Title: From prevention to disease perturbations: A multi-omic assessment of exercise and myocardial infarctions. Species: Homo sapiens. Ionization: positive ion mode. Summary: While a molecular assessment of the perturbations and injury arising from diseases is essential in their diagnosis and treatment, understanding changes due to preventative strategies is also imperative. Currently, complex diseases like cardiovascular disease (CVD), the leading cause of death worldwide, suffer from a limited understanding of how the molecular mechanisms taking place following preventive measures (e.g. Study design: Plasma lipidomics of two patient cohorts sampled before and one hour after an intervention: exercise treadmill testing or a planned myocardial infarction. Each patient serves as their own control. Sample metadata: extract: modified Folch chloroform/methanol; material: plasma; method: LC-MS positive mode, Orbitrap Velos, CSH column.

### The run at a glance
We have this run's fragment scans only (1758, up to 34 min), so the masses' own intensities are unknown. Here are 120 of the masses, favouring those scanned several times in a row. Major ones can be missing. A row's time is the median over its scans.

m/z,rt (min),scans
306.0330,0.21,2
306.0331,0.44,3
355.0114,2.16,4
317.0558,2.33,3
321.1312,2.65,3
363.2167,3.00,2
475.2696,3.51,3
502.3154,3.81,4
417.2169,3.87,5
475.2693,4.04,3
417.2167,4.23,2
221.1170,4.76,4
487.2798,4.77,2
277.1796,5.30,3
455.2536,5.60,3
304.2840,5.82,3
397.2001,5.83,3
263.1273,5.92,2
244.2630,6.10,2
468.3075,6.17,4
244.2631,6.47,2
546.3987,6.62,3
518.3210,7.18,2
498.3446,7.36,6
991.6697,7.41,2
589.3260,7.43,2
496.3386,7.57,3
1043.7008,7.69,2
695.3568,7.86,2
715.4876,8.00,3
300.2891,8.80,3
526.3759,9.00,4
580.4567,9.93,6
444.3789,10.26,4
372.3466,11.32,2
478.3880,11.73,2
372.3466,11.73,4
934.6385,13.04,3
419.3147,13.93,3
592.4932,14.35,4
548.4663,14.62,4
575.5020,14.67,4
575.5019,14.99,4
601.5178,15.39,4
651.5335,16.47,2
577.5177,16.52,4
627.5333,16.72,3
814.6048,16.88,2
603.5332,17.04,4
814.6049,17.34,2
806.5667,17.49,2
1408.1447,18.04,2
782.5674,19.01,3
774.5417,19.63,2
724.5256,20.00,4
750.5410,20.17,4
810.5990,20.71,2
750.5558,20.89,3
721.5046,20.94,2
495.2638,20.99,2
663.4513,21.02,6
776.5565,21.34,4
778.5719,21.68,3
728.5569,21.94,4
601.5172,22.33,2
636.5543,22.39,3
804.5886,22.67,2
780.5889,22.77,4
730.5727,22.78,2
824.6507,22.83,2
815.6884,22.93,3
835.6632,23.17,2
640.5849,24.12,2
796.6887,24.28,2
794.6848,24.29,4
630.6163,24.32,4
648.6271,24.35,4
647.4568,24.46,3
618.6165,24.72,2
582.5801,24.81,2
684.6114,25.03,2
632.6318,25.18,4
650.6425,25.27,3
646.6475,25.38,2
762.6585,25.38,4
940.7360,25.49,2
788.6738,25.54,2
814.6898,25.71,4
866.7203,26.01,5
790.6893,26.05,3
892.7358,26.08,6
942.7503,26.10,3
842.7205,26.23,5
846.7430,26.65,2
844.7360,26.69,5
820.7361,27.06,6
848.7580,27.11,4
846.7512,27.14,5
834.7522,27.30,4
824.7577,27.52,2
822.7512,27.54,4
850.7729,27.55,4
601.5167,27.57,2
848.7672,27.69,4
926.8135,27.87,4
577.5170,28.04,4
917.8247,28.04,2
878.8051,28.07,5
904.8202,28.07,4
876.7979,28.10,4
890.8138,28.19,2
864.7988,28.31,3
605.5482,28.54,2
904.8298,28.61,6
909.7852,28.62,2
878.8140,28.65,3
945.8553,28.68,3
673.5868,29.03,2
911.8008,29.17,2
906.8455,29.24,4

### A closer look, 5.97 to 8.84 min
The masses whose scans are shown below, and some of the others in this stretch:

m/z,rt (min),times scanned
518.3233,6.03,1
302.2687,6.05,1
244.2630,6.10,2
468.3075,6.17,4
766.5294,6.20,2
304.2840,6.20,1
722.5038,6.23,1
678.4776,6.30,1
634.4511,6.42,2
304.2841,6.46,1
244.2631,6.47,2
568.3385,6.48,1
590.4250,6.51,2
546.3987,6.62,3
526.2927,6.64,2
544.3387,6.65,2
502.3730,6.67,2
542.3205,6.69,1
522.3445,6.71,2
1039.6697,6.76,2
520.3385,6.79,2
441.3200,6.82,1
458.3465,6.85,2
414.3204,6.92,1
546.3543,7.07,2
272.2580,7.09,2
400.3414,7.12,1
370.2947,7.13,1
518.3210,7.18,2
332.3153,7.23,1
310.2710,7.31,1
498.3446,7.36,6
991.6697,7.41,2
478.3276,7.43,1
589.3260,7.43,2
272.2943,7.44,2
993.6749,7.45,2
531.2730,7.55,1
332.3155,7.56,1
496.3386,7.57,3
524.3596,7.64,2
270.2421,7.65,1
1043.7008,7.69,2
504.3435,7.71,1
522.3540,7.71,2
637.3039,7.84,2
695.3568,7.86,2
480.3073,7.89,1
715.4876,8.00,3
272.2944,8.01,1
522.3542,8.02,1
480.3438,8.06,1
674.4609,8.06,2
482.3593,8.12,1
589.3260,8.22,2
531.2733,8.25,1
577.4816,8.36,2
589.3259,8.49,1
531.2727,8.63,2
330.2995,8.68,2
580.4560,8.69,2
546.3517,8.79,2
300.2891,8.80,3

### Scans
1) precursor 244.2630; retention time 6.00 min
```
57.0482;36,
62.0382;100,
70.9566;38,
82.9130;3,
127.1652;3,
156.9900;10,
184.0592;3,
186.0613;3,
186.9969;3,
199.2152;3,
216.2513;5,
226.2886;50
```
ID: Ion formula probably C15H34NO+. Some main peaks are unassigned, so the spectrum may be mixed.

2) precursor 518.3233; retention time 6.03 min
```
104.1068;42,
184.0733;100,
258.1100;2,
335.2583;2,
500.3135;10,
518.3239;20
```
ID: Level 3: LPC 18:3 | C26H48NO7P | [M+H]+.
Assigned peaks:
  104.1068 = C5H14NO+
  184.0733 = C5H15NO4P+
  500.3135 = C26H47NO6P+ (H2O lost)
  518.3239 = precursor

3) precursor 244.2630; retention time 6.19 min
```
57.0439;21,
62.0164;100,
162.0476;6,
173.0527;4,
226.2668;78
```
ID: Ion formula probably C15H34NO+.

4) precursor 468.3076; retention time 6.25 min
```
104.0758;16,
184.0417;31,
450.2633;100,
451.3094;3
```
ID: The ion is C22H47NO7P+. This scan alone may not settle the call. Some main peaks are unassigned, so the spectrum may be mixed.

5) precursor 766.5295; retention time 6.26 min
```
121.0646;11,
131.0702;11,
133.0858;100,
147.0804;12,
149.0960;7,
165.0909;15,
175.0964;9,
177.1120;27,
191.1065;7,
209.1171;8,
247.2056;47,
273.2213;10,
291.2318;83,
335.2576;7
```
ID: [M+NH4]+ of C39H72O13; a weak lead is CCCCCCCCCc1ccc(OCCOCCOCCOCCOCCOCCOCCOCCOCCOCCOCCOCCO)cc1 or something close to it. (p = 0.53). Class: Phenol ethers.
Possible structures for C39H72O13 [M+NH4]+ (probability):
  CCCCCCCCCc1ccc(OCCOCCOCCOCCOCCOCCOCCOCCOCCOCCOCCOCCO)cc1 0.36
  CCC(C)CCC(CC)c1ccc(OCCOCCOCCOCCOCCOCCOCCOCCOCCOCCOCCOCCO)cc1 0.04
  CCCCCCC(C)(C)c1ccc(OCCOCCOCCOCCOCCOCCOCCOCCOCCOCCOCCOCCO)cc1 0.03
  other 0.57
Assigned peaks:
  121.0646 = C8H9O+
  131.0702 = C6H11O3+
  133.0858 = C6H13O3+
  147.0804 = C10H11O+
  149.0960 = C10H13O+
  165.0909 = C10H13O2+
  175.0964 = C8H15O4+
  177.1120 = C8H17O4+
  191.1065 = C12H15O2+
  209.1171 = C12H17O3+
  247.2056 = C17H27O+
  273.2213 = C19H29O+
  291.2318 = C19H31O2+
  335.2576 = C21H35O3+

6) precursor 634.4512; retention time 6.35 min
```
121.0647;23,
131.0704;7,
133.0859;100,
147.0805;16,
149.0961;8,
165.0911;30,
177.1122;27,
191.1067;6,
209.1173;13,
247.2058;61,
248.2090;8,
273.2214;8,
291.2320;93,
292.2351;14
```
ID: [M+NH4]+ of C33H60O10; best candidate, uncertain: Nonoxynol-9, CCCCCCCCCc1ccc(OCCOCCOCCOCCOCCOCCOCCOCCOCCO)cc1. (p = 0.53).
Possible structures for C33H60O10 [M+NH4]+ (probability):
  Nonoxynol-9, CCCCCCCCCc1ccc(OCCOCCOCCOCCOCCOCCOCCOCCOCCO)cc1 0.53
  CCC(C)CCC(CC)c1ccc(OCCOCCOCCOCCOCCOCCOCCOCCOCCO)cc1 0.07
  CCC(C)CC(C)(CC)c1ccc(OCCOCCOCCOCCOCCOCCOCCOCCOCCO)cc1 0.06
  CCCCCCC(C)(C)c1ccc(OCCOCCOCCOCCOCCOCCOCCOCCOCCO)cc1 0.05
  other 0.29
Assigned peaks:
  121.0647 = C8H9O+
  131.0704 = C6H11O3+
  133.0859 = C6H13O3+
  147.0805 = C10H11O+
  149.0961 = C10H13O+
  165.0911 = C10H13O2+
  177.1122 = C8H17O4+
  191.1067 = C12H15O2+
  209.1173 = C12H17O3+
  247.2058 = C17H27O+
  273.2214 = C19H29O+
  291.2320 = C19H31O2+

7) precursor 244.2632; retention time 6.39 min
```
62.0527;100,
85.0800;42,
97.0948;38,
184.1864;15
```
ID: Ion formula probably C15H34NO+.

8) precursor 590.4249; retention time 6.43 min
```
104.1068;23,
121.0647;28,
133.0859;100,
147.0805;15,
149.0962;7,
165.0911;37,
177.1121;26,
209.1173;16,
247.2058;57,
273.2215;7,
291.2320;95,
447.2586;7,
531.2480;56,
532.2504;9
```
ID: The ion is C31H60NO9+. (p = 0.98). Class: Phenol ethers.
Assigned peaks:
  121.0647 = C8H9O+
  147.0805 = C10H11O+
  149.0962 = C10H13O+
  165.0911 = C10H13O2+
  209.1173 = C12H17O3+
  247.2058 = C17H27O+
  273.2215 = C19H29O+
  291.2320 = C19H31O2+
  447.2586 = C22H39O9+

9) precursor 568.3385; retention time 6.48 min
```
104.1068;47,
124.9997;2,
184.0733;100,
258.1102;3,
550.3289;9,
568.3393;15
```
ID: LPC 22:6, C30H50NO7P, [M+H]+; lysophosphatidylcholine by its class-specific fragments.
Assigned peaks:
  104.1068 = C5H14NO+
  184.0733 = C5H15NO4P+
  550.3289 = C30H49NO6P+ (H2O lost)
  568.3393 = precursor

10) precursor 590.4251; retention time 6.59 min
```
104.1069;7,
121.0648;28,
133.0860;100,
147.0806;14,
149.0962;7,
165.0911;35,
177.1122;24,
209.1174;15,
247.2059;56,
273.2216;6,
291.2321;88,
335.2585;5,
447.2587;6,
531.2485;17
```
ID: [M+NH4]+ of C31H56O9; a weak lead is CCCCCCCCCc1ccc(OCCOCCOCCOCCOCCOCCOCCOCCO)cc1 or something close to it. (p = 0.52).
Possible structures for C31H56O9 [M+NH4]+ (probability):
  CCCCCCCCCc1ccc(OCCOCCOCCOCCOCCOCCOCCOCCO)cc1 0.40
  CCCCCCC(C)(C)c1ccc(OCCOCCOCCOCCOCCOCCOCCOCCO)cc1 0.08
  CCCCC(CCCC)c1ccc(OCCOCCOCCOCCOCCOCCOCCOCCO)cc1 0.04
  CCC(C)CCC(CC)c1ccc(OCCOCCOCCOCCOCCOCCOCCOCCO)cc1 0.04
  other 0.44
Assigned peaks:
  121.0648 = C8H9O+
  147.0806 = C10H11O+
  149.0962 = C10H13O+
  165.0911 = C10H13O2+
  209.1174 = C12H17O3+
  247.2059 = C17H27O+
  273.2216 = C19H29O+
  291.2321 = C19H31O2+
  447.2587 = C22H39O9+

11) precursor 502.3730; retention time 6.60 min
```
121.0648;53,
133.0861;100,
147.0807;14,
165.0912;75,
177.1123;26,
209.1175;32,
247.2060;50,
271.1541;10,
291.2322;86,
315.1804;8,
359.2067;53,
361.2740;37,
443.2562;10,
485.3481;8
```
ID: [M+NH4]+ of C27H48O7; a weak lead is CCCCCCCCCc1ccc(OCCOCCOCCOCCOCCOCCO)cc1 or something close to it. (p = 0.51).
Possible structures for C27H48O7 [M+NH4]+ (probability):
  CCCCCCCCCc1ccc(OCCOCCOCCOCCOCCOCCO)cc1 0.21
  CCCCCCC(C)(C)c1ccc(OCCOCCOCCOCCOCCOCCO)cc1 0.09
  other 0.70
Assigned peaks:
  121.0648 = C8H9O+
  147.0807 = C10H11O+
  165.0912 = C10H13O2+
  209.1175 = C12H17O3+
  247.2060 = C17H27O+
  271.1541 = C14H23O5+
  315.1804 = C16H27O6+
  359.2067 = C18H31O7+
  485.3481 = C27H49O7+ (NH3 lost)

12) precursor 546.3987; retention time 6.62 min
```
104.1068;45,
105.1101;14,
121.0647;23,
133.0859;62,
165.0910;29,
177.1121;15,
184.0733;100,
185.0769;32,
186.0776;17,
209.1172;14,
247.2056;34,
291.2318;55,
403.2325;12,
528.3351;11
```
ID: Low-mass fragments fit 165.0910 C10H13O2+, 133.0859 C6H13O3+, 121.0647 C8H9O+, 104.1068 C5H14NO+. Formula: undetermined. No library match.

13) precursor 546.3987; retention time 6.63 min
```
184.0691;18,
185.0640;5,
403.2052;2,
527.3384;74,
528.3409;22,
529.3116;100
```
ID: The ion is C29H56NO8+. This scan alone may not settle the call. Some main peaks are unassigned, so the spectrum may be mixed.

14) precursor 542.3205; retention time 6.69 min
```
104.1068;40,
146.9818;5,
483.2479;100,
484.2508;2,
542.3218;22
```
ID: C26H50NNaO7P+; most likely C26H50NO7P as [M+Na]+. No structure assigned. (p = 0.99). Class: Glycerophospholipids.
Assigned peaks:
  104.1068 = C5H14NO+
  146.9818 = C2H5NaO4P+
  483.2479 = C23H41NaO7P+ (C3H9N lost)
  542.3218 = precursor

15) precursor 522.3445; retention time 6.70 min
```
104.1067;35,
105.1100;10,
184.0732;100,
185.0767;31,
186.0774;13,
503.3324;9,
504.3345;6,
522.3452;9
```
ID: Likely the lipid LPC 18:2 (C26H50NO7P, [M+H]+). What was isolated is the M+2 isotope of that ion. (p = 0.72)

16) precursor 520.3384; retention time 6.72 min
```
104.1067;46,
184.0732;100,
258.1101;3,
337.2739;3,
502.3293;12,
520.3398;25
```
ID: [M+H]+ of LPC 18:2, C26H50NO7P (rule-based lipid annotation).
Assigned peaks:
  104.1067 = C5H14NO+
  184.0732 = C5H15NO4P+
  502.3293 = C26H49NO6P+ (H2O lost)
  520.3398 = precursor

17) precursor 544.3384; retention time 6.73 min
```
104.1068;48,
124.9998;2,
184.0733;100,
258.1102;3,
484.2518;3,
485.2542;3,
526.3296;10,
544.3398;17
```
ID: Level 3: LPC 20:4 | C28H50NO7P | [M+H]+.
Assigned peaks:
  104.1068 = C5H14NO+
  184.0733 = C5H15NO4P+
  526.3296 = C28H49NO6P+ (H2O lost)
  544.3398 = precursor

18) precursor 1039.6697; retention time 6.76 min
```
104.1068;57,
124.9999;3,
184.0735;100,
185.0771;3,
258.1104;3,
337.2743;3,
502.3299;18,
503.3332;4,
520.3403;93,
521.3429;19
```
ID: Elutes with scan 16, and the two masses fit one molecule, C26H50NO7P, as [M+H]+ there and [2M+H]+ here. That would make the ion C52H101N2O14P2+.
Assigned peaks:
  104.1068 = C5H14NO+
  184.0735 = C5H15NO4P+

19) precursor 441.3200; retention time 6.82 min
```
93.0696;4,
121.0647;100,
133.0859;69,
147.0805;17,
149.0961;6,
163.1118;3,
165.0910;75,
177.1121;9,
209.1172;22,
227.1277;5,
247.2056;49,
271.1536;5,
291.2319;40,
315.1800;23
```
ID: [M+H]+ of C25H44O6; a weak lead is CCCCCCCCCc1ccc(OCCOCCOCCOCCOCCO)cc1 or something close to it. (p = 0.52).
Possible structures for C25H44O6 [M+H]+ (probability):
  CCCCCCCCCc1ccc(OCCOCCOCCOCCOCCO)cc1 0.21
  CCCCCCC(C)(C)c1ccc(OCCOCCOCCOCCOCCO)cc1 0.09
  CCC(C)CCC(CC)c1ccc(OCCOCCOCCOCCOCCO)cc1 0.04
  other 0.66
Assigned peaks:
  121.0647 = C8H9O+
  147.0805 = C10H11O+
  149.0961 = C10H13O+
  165.0910 = C10H13O2+
  209.1172 = C12H17O3+
  227.1277 = C12H19O4+
  247.2056 = C17H27O+
  271.1536 = C14H23O5+
  291.2319 = C19H31O2+
  315.1800 = C16H27O6+

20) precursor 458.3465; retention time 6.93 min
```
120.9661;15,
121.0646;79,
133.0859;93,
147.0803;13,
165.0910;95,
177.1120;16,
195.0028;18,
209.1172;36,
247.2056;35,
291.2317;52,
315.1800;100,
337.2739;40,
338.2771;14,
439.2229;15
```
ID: Elutes with scan 19, and the two masses fit one molecule, C25H44O6, as [M+H]+ there and [M+NH4]+ here. So this ion is probably C25H48NO6+.
Possible structures for C25H44O6 [M+NH4]+ (probability):
  CCCCCCC(C)(C)c1ccc(OCCOCCOCCOCCOCCO)cc1 0.43
  CCCCCCCCCc1ccc(OCCOCCOCCOCCOCCO)cc1 0.11
  CCCCCC(C)(CC)c1ccc(OCCOCCOCCOCCOCCO)cc1 0.04
  CCC(C)CCC(CC)c1ccc(OCCOCCOCCOCCOCCO)cc1 0.04
  other 0.38
Assigned peaks:
  121.0646 = C8H9O+
  147.0803 = C10H11O+
  165.0910 = C10H13O2+
  209.1172 = C12H17O3+
  247.2056 = C17H27O+
  315.1800 = C16H27O6+
  337.2739 = C21H37O3+

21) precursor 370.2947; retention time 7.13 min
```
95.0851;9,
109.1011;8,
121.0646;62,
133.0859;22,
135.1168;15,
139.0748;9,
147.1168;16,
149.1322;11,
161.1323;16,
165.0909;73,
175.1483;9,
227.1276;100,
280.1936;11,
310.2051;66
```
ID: C21H40NO4+; most likely C21H36O4 as [M+NH4]+. No structure assigned. (p = 0.92).
Assigned peaks:
  95.0851 = C7H11+
  109.1011 = C8H13+
  121.0646 = C8H9O+
  135.1168 = C10H15+
  139.0748 = C8H11O2+
  147.1168 = C11H15+
  149.1322 = C11H17+
  161.1323 = C12H17+
  165.0909 = C10H13O2+
  175.1483 = C13H19+
  227.1276 = C12H19O4+

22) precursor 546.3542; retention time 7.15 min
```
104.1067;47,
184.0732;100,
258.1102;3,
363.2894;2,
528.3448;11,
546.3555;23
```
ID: [M+H]+ of LPC 20:3, C28H52NO7P (rule-based lipid annotation).
Assigned peaks:
  104.1067 = C5H14NO+
  184.0732 = C5H15NO4P+
  528.3448 = C28H51NO6P+ (H2O lost)
  546.3555 = precursor

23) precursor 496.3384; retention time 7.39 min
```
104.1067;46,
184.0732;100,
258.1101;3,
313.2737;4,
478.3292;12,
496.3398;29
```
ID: lysophosphatidylcholine; LPC 16:0; C24H50NO7P; [M+H]+.
Assigned peaks:
  104.1067 = C5H14NO+
  184.0732 = C5H15NO4P+
  313.2737 = C19H37O3+
  478.3292 = C24H49NO6P+ (H2O lost)
  496.3398 = precursor

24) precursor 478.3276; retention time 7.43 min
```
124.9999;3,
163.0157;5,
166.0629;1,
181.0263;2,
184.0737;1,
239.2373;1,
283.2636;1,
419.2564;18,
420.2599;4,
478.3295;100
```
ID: The ion is C24H49NO6P+. (p = 0.99). Class: Glycerophospholipids.
Assigned peaks:
  124.9999 = C2H6O4P+
  163.0157 = C5H8O4P+
  181.0263 = C5H10O5P+
  184.0737 = C5H15NO4P+
  419.2564 = C21H40O6P+ (C3H9N lost)
  478.3295 = precursor

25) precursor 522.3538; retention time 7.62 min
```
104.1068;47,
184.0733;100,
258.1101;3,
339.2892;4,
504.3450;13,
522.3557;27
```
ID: lysophosphatidylcholine; LPC 18:1; C26H52NO7P; [M+H]+. Double-bond position and branching are not determined.
Assigned peaks:
  104.1068 = C5H14NO+
  184.0733 = C5H15NO4P+
  504.3450 = C26H51NO6P+ (H2O lost)
  522.3557 = precursor

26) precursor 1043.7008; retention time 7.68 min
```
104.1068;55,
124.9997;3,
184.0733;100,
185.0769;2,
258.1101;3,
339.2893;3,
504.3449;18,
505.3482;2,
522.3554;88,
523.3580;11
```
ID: Appears at about the same time as scan 25, and together they fit one molecule, C26H52NO7P, as [M+H]+ there and [2M+H]+ here. The ion is then C52H105N2O14P2+.
Assigned peaks:
  104.1068 = C5H14NO+
  184.0733 = C5H15NO4P+

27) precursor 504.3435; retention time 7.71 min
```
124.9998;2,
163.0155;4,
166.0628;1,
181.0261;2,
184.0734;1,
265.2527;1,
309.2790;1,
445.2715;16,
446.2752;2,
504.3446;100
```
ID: The ion is C26H51NO6P+. (p = 0.98). Class: Glycerophospholipids.
Assigned peaks:
  124.9998 = C2H6O4P+
  163.0155 = C5H8O4P+
  166.0628 = C5H13NO3P+
  181.0261 = C5H10O5P+
  184.0734 = C5H15NO4P+
  265.2527 = C18H33O+
  445.2715 = C23H42O6P+ (C3H9N lost)
  504.3446 = precursor

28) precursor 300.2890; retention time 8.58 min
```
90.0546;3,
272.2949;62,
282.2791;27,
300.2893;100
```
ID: C18H38NO2+; most likely C18H37NO2 as [M+H]+. No structure assigned. (p = 0.77).
Assigned peaks:
  90.0546 = C3H8NO2+
  272.2949 = C17H38NO+ (CO lost)
  282.2791 = C18H36NO+ (H2O lost)
  300.2893 = precursor

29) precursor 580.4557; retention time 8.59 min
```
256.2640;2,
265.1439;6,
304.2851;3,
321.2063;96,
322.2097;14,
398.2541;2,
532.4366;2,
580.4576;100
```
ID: Tentative formulas, best first: C34H62NO6+ 0.87. If C34H62NO6+: fragment formulas: 321.2063 C19H29O4+, 265.1439 C15H21O4+. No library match.

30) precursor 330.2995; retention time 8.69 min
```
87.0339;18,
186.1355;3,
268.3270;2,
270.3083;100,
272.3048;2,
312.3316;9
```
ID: Ion formula probably C19H40NO3+. Some main peaks are unassigned, so the spectrum may be mixed.

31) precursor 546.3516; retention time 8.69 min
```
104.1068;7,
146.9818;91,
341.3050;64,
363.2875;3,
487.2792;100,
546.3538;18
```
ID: Likely the lipid LPC 18:0 (C26H54NO7P, [M+Na]+). (p = 0.74).
Assigned peaks:
  104.1068 = C5H14NO+
  146.9818 = C2H5NaO4P+
  341.3050 = C21H41O3+
  487.2792 = C23H45NaO7P+ (C3H9N lost)
  546.3538 = precursor

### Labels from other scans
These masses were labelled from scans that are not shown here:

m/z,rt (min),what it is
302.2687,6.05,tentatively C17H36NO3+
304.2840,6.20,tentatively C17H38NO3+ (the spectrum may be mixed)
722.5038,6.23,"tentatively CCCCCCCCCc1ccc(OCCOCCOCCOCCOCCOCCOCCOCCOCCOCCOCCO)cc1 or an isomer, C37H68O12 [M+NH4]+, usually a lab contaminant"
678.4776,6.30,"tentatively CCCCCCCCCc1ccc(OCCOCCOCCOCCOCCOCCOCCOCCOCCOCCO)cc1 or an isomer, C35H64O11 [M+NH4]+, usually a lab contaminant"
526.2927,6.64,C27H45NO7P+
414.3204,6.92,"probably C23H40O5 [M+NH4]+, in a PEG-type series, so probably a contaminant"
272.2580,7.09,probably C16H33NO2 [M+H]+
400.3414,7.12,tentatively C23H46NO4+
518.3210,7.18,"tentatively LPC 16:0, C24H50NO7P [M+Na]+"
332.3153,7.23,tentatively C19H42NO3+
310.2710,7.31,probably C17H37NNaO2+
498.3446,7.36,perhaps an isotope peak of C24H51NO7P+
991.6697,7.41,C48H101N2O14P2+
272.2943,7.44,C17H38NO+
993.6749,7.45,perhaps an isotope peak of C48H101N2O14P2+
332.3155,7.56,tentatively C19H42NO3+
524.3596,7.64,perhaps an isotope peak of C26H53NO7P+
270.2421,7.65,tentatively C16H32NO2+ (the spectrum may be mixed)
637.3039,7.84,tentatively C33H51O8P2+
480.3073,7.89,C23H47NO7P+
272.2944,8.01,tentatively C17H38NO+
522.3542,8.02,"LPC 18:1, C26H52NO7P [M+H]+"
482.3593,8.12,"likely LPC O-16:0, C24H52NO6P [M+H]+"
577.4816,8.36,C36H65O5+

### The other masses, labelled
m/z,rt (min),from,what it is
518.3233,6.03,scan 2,"LPC 18:3, C26H48NO7P [M+H]+"
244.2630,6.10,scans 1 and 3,tentatively C15H34NO+ (the spectrum may be mixed)
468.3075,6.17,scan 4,probably C22H47NO7P+ (the spectrum may be mixed)
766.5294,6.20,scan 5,"tentatively CCCCCCCCCc1ccc(OCCOCCOCCOCCOCCOCCOCCOCCOCCOCCOCCOCCO)cc1 or an isomer, C39H72O13 [M+NH4]+, usually a lab contaminant"
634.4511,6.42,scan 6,"tentatively Nonoxynol-9, C33H60O10 [M+NH4]+, usually a lab contaminant"
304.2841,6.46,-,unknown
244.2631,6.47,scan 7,tentatively C15H34NO+
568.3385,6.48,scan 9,"LPC 22:6, C30H50NO7P [M+H]+"
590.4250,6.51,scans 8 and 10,"tentatively CCCCCCCCCc1ccc(OCCOCCOCCOCCOCCOCCOCCOCCO)cc1 or an isomer, C31H56O9 [M+NH4]+, usually a lab contaminant"
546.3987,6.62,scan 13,"probably C29H56NO8+ (the spectrum may be mixed), in a PEG-type series, so probably a contaminant"
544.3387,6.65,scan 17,"LPC 20:4, C28H50NO7P [M+H]+"
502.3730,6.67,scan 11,"tentatively CCCCCCCCCc1ccc(OCCOCCOCCOCCOCCOCCO)cc1 or an isomer, C27H48O7 [M+NH4]+, usually a lab contaminant"
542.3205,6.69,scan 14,probably C26H50NO7P [M+Na]+
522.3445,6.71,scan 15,perhaps an isotope peak of C26H51NO7P+
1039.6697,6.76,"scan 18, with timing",probably [2M+H]+ of the molecule that gives 520.3385 (LPC 18:2)
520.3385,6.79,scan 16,"LPC 18:2, C26H50NO7P [M+H]+"
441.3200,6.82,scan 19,"tentatively CCCCCCCCCc1ccc(OCCOCCOCCOCCOCCO)cc1 or an isomer, C25H44O6 [M+H]+, usually a lab contaminant"
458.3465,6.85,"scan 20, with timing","probably [M+NH4]+ of the molecule that gives 441.3200 (tentatively CCCCCCCCCc1ccc(OCCOCCOCCOCCOCCO)cc1 or an isomer), usually a lab contaminant"
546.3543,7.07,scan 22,"LPC 20:3, C28H52NO7P [M+H]+"
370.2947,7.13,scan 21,"probably C21H36O4 [M+NH4]+, in a PEG-type series, so probably a contaminant"
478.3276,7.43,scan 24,C24H49NO6P+
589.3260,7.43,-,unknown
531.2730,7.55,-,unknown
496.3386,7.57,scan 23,"LPC 16:0, C24H50NO7P [M+H]+"
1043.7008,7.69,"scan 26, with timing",probably [2M+H]+ of the molecule that gives 522.3540 (LPC 18:1)
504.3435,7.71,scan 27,C26H51NO6P+
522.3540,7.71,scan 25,"LPC 18:1, C26H52NO7P [M+H]+"
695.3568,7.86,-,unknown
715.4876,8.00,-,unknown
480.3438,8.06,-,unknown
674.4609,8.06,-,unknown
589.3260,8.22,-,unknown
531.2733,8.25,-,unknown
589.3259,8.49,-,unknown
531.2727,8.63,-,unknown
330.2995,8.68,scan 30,tentatively C19H40NO3+ (the spectrum may be mixed)
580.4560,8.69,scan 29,unknown
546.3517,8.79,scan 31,"likely LPC 18:0, C26H54NO7P [M+Na]+"
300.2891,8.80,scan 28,probably C18H37NO2 [M+H]+

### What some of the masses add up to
- At 6.79 min, 2 masses probably come from one molecule, LPC 18:2 (C26H50NO7P): 520.3385 [M+H]+ and 1039.6697 [2M+H]+.
- At 6.82 min, 2 masses probably come from one molecule, tentatively CCCCCCCCCc1ccc(OCCOCCOCCOCCOCCO)cc1 or an isomer (C25H44O6), usually a lab contaminant: 441.3200 [M+H]+ and 458.3465 [M+NH4]+.
- At 7.71 min, 2 masses probably come from one molecule, LPC 18:1 (C26H52NO7P): 522.3540 [M+H]+ and 1043.7008 [2M+H]+.